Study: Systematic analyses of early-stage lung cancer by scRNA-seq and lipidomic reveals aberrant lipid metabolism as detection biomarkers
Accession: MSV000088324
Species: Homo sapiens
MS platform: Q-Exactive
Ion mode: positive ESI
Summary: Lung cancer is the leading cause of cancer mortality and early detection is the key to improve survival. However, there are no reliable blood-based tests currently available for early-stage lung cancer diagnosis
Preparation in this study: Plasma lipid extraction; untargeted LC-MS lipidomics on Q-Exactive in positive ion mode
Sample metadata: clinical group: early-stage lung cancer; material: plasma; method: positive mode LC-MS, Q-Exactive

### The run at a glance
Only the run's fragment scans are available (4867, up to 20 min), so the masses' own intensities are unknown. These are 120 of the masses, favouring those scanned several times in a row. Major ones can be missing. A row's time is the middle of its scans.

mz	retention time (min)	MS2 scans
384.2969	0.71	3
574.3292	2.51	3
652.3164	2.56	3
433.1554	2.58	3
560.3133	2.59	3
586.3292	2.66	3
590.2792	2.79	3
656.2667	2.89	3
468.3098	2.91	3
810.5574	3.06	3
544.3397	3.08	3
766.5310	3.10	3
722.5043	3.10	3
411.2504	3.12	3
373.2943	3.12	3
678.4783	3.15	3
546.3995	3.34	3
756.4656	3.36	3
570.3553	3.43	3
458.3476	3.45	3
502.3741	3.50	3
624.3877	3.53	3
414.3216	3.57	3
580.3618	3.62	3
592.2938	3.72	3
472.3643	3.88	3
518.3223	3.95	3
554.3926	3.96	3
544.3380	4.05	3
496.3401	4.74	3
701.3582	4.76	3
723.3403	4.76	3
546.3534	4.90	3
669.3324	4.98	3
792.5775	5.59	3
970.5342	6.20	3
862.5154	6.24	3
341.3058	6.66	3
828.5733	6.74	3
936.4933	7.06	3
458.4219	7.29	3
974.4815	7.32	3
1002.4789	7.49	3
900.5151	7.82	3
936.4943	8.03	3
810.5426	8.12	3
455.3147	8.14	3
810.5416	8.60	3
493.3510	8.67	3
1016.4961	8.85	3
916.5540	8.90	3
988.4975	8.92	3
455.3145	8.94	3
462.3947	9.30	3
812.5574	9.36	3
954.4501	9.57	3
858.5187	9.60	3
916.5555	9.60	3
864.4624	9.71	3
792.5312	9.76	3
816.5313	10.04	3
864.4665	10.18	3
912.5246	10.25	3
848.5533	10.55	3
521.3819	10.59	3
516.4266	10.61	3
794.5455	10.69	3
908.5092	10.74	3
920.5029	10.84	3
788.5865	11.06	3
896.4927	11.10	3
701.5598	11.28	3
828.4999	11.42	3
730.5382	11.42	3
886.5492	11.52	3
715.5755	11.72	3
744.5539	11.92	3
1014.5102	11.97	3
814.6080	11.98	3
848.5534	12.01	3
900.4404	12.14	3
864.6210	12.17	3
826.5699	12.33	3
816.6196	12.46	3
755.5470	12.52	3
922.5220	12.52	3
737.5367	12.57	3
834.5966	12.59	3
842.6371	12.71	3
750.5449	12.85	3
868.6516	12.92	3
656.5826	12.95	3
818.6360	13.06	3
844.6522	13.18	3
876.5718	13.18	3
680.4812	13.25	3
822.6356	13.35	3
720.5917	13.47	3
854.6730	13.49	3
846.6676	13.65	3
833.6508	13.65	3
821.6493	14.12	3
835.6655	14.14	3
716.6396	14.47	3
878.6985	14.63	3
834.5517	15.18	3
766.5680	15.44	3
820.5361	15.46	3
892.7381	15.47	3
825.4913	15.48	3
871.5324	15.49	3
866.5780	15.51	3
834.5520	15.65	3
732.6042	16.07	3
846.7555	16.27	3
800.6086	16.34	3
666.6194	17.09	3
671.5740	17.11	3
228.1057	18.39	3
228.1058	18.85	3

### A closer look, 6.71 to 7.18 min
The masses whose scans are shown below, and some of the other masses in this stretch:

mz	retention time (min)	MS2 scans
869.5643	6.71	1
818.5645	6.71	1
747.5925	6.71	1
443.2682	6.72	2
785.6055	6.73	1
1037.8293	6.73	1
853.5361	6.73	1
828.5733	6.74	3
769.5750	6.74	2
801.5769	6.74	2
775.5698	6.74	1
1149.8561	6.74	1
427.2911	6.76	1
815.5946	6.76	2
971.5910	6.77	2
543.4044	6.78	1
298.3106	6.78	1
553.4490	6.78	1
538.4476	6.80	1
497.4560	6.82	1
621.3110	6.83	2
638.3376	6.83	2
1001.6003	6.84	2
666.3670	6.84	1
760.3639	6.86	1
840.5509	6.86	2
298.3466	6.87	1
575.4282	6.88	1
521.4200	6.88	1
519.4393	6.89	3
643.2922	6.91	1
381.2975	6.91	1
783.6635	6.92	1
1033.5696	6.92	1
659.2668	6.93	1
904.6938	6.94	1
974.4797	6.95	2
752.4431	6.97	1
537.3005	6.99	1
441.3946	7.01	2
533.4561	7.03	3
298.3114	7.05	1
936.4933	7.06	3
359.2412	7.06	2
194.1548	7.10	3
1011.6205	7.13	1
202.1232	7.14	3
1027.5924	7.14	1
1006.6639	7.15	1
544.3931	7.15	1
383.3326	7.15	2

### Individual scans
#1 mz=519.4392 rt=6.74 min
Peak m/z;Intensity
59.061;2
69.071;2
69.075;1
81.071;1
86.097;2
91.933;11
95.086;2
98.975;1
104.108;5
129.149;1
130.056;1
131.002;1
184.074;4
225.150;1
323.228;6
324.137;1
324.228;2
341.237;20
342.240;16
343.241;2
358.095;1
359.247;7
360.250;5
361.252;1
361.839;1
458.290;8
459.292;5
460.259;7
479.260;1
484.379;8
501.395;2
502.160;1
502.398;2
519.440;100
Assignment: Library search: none. No confident formula. Low-mass fragments fit 104.108 C5H14NO+, 95.086 C7H11+, 86.097 C5H12N+, 69.071 C5H9+, 59.061 C2H7N2+. Often a marker: 104.108 (choline); isomers are possible.

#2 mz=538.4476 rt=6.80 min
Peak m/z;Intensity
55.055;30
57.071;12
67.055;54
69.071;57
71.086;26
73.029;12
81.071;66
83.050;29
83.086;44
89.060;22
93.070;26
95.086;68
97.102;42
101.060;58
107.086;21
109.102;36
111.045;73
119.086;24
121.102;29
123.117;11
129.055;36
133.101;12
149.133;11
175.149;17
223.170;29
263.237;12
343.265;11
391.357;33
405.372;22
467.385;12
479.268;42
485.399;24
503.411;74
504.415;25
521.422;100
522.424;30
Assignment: Ion formula probably C32H60NO5+. This scan alone may not settle the call.

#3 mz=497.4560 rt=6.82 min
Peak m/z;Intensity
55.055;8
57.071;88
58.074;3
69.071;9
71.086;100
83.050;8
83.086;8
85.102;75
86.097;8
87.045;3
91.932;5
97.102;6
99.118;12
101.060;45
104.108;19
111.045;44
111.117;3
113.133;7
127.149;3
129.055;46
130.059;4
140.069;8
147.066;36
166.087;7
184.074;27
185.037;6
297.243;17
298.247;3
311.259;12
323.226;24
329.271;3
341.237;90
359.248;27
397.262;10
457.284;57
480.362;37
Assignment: Ion formula probably C31H61O4+. Likely class: Fatty Acyls.

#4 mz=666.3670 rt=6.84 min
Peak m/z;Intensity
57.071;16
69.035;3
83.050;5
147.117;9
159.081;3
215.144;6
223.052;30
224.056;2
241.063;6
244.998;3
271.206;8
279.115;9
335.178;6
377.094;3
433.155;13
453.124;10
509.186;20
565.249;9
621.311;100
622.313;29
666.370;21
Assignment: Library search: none. No confident formula. Neutral losses: C2H7N to 621.311. Low-mass fragments fit 57.071 C4H9+.

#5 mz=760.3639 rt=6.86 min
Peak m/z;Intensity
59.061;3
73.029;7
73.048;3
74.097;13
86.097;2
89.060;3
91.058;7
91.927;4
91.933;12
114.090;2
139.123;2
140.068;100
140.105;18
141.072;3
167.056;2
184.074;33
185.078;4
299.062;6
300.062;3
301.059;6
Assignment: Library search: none. No confident formula. Low-mass fragments fit 74.097 C4H12N+, 73.029 C3H5O2+.

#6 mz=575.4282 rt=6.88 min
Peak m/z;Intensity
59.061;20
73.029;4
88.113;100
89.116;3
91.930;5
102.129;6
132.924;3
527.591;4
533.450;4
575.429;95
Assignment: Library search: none. No confident formula. Low-mass fragments fit 102.129 C6H16N+, 88.113 C5H14N+, 59.061 C2H7N2+.

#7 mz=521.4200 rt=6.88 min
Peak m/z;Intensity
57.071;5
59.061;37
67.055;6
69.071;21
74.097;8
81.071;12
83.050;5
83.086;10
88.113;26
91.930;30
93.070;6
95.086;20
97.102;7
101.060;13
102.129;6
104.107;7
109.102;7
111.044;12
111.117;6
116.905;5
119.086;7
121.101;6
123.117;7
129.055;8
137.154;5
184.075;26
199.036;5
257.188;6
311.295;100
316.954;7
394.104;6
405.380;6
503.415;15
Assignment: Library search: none. No confident formula. Neutral losses: H2O to 503.415. Low-mass fragments fit 95.086 C7H11+, 88.113 C5H14N+, 81.071 C6H9+, 69.071 C5H9+, 59.061 C2H7N2+.

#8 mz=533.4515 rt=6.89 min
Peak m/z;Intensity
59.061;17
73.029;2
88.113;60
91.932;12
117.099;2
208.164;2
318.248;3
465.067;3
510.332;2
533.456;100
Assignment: The ion is C32H62NaO4+. Another ion of the same compound would help confirm this.

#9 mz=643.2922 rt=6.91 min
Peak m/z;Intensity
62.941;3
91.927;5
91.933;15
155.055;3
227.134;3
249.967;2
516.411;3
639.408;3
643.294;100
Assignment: The ion is C33H50NaO7P2+. Another ion of the same compound would help confirm this.

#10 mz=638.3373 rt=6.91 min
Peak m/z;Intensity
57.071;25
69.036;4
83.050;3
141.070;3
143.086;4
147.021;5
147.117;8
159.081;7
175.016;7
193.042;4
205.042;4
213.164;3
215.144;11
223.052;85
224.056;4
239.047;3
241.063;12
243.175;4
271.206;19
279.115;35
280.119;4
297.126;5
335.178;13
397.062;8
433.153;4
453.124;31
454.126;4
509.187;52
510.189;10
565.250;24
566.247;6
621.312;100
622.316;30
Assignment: [M+NH4]+ of C33H50O7P2; best candidate, uncertain: CC(C)(C)c1ccc(OP2OCC3(CO2)COP(=O)(Oc2ccc(C(C)(C)C)cc2C(C)(C)C)OC3)c(C(C)(C)C)c1.
Possible structures for C33H50O7P2 [M+NH4]+ (probability): 55% CC(C)(C)c1ccc(OP2OCC3(CO2)COP(=O)(Oc2ccc(C(C)(C)C)cc2C(C)(C)C)OC3)c(C(C)(C)C)c1; 45% not listed

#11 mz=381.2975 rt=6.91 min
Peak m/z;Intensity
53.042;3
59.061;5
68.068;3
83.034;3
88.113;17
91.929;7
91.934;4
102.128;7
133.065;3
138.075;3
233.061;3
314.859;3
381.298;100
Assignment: The ion is C21H42NaO4+. Another ion of the same compound would help confirm this.

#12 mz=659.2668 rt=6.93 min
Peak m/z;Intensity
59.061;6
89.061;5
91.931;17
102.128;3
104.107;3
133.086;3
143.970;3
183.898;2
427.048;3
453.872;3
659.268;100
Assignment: Ion formula probably C33H50KO7P2+. Another ion of the same compound would help confirm this.

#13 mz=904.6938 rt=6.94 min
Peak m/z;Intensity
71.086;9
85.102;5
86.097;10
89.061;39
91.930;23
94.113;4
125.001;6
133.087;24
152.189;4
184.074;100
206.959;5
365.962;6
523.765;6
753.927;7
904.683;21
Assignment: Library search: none. No confident formula. Low-mass fragments fit 89.061 C4H9O2+, 86.097 C5H12N+, 85.102 C6H13+, 71.086 C5H11+. Often a marker: 89.061 (polyethylene glycol unit); isomers are possible.

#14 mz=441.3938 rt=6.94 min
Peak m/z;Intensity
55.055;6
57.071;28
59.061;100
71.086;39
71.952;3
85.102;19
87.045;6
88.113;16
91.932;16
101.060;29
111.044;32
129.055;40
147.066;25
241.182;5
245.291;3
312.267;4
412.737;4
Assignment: Ion C27H53O4+, likely [M+H]+ of C27H52O4; structure open. Likely class: Fatty Acyls.
Possible structures for C27H52O4 [M+H]+ (probability): 14% CCCCCCCCCCCCCOC(=O)CCCCC(=O)OCCCCCCCC (in silico); 86% not listed

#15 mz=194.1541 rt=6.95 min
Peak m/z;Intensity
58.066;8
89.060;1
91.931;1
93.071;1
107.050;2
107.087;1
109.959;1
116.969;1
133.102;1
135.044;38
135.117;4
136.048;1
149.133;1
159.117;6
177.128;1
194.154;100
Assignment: Ion C12H20NO+, likely [M+H]+ of C12H19NO; structure open.

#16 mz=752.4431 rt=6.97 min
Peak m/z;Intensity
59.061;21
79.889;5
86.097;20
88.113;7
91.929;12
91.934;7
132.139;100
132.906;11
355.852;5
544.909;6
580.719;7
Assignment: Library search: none. No confident formula. Low-mass fragments fit 132.139 C7H18NO+, 88.113 C5H14N+, 86.097 C5H12N+, 59.061 C2H7N2+. Often a marker: 86.097 (leucine or isoleucine immonium); isomers are possible.

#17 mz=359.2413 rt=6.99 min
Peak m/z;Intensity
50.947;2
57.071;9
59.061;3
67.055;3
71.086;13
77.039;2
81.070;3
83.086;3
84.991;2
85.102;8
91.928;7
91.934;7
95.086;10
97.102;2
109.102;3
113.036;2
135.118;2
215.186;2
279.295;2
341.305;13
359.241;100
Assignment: Ion C17H36NaO6+, likely [M+Na]+ of C17H36O6; structure open. Likely class: Organooxygen compounds. Another ion of the same compound would help confirm this.

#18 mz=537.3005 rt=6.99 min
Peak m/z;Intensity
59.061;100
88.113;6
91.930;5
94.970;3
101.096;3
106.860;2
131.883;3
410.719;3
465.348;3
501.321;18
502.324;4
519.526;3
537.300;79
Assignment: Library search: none. No confident formula. Low-mass fragments fit 88.113 C5H14N+, 59.061 C2H7N2+.

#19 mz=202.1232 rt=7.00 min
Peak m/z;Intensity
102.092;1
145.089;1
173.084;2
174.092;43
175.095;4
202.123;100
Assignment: [M+H]+ of C13H15NO; best candidate, uncertain: 6-ethoxy-2,4-dimethylquinoline, CCOc1ccc2nc(C)cc(C)c2c1.
Possible structures for C13H15NO [M+H]+ (probability): 66% 6-ethoxy-2,4-dimethylquinoline, CCOc1ccc2nc(C)cc(C)c2c1; 34% not listed

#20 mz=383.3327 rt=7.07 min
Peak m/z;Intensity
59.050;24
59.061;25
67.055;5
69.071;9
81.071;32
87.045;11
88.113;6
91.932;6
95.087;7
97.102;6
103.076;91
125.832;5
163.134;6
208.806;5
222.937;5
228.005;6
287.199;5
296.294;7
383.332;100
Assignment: Ion formula probably C27H43O+. The call may need more than this one scan.

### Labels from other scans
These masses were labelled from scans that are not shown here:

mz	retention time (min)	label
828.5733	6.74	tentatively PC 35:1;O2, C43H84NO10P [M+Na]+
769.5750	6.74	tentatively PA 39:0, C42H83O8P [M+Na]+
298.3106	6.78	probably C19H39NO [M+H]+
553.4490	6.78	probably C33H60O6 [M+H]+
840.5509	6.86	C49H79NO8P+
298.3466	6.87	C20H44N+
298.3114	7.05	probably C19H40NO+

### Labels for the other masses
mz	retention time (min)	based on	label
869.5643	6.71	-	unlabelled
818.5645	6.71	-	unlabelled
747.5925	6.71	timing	probably [M+H]+ of the molecule that gives 769.5750 (tentatively PA 39:0)
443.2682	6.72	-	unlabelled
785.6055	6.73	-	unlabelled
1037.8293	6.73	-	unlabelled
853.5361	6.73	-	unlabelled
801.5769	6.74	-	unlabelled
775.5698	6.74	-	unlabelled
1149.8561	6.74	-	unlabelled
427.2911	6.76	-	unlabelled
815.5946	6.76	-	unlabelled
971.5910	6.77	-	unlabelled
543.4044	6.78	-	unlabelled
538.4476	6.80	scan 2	tentatively C32H60NO5+
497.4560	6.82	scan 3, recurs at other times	tentatively C31H61O4+ (perhaps background, or a peak's tail)
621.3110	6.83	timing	probably [M+H]+ of the molecule that gives 638.3376 (C33H50O7P2), usually a lab contaminant
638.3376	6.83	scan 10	tentatively CC(C)(C)c1ccc(OP2OCC3(CO2)COP(=O)(Oc2ccc(C(C)(C)C)cc2C(C)(C)C)OC3)c(C(C)(C)C)c1, C33H50O7P2 [M+NH4]+, usually a lab contaminant
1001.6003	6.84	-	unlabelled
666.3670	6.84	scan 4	unlabelled
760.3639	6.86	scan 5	unlabelled
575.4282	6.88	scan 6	unlabelled
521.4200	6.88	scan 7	unlabelled
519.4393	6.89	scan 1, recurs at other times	unlabelled (perhaps background, or a peak's tail)
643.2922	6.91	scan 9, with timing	probably [M+Na]+ of the molecule that gives 638.3376 (C33H50O7P2), usually a lab contaminant
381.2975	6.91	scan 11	probably C21H42NaO4+
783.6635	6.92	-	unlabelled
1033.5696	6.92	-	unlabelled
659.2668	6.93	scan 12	tentatively C33H50KO7P2+
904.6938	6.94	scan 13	unlabelled
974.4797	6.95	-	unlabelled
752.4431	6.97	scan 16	unlabelled
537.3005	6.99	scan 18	unlabelled
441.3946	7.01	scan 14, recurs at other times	probably C27H52O4 [M+H]+ (perhaps background, or a peak's tail)
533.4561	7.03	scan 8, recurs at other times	probably C32H62NaO4+ (perhaps background, or a peak's tail)
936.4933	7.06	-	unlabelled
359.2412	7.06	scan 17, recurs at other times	probably C17H36O6 [M+Na]+ (perhaps background, or a peak's tail)
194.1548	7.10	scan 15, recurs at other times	probably C12H19NO [M+H]+ (perhaps background, or a peak's tail)
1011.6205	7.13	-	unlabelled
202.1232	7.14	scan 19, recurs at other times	tentatively 6-ethoxy-2,4-dimethylquinoline, C13H15NO [M+H]+ (perhaps background, or a peak's tail)
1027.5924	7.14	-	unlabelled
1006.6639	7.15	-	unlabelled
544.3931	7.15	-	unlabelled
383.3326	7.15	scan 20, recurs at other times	tentatively C27H43O+ (perhaps background, or a peak's tail)

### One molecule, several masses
- At 6.74 min, 2 masses probably come from one molecule, tentatively PA 39:0 (C42H83O8P): 769.5750 [M+Na]+ and 747.5925 [M+H]+.
- At 6.83 min, 3 masses probably come from one molecule, tentatively CC(C)(C)c1ccc(OP2OCC3(CO2)COP(=O)(Oc2ccc(C(C)(C)C)cc2C(C)(C)C)OC3)c(C(C)(C)C)c1 (C33H50O7P2), usually a lab contaminant: 638.3376 [M+NH4]+, 621.3110 [M+H]+ and 643.2922 [M+Na]+.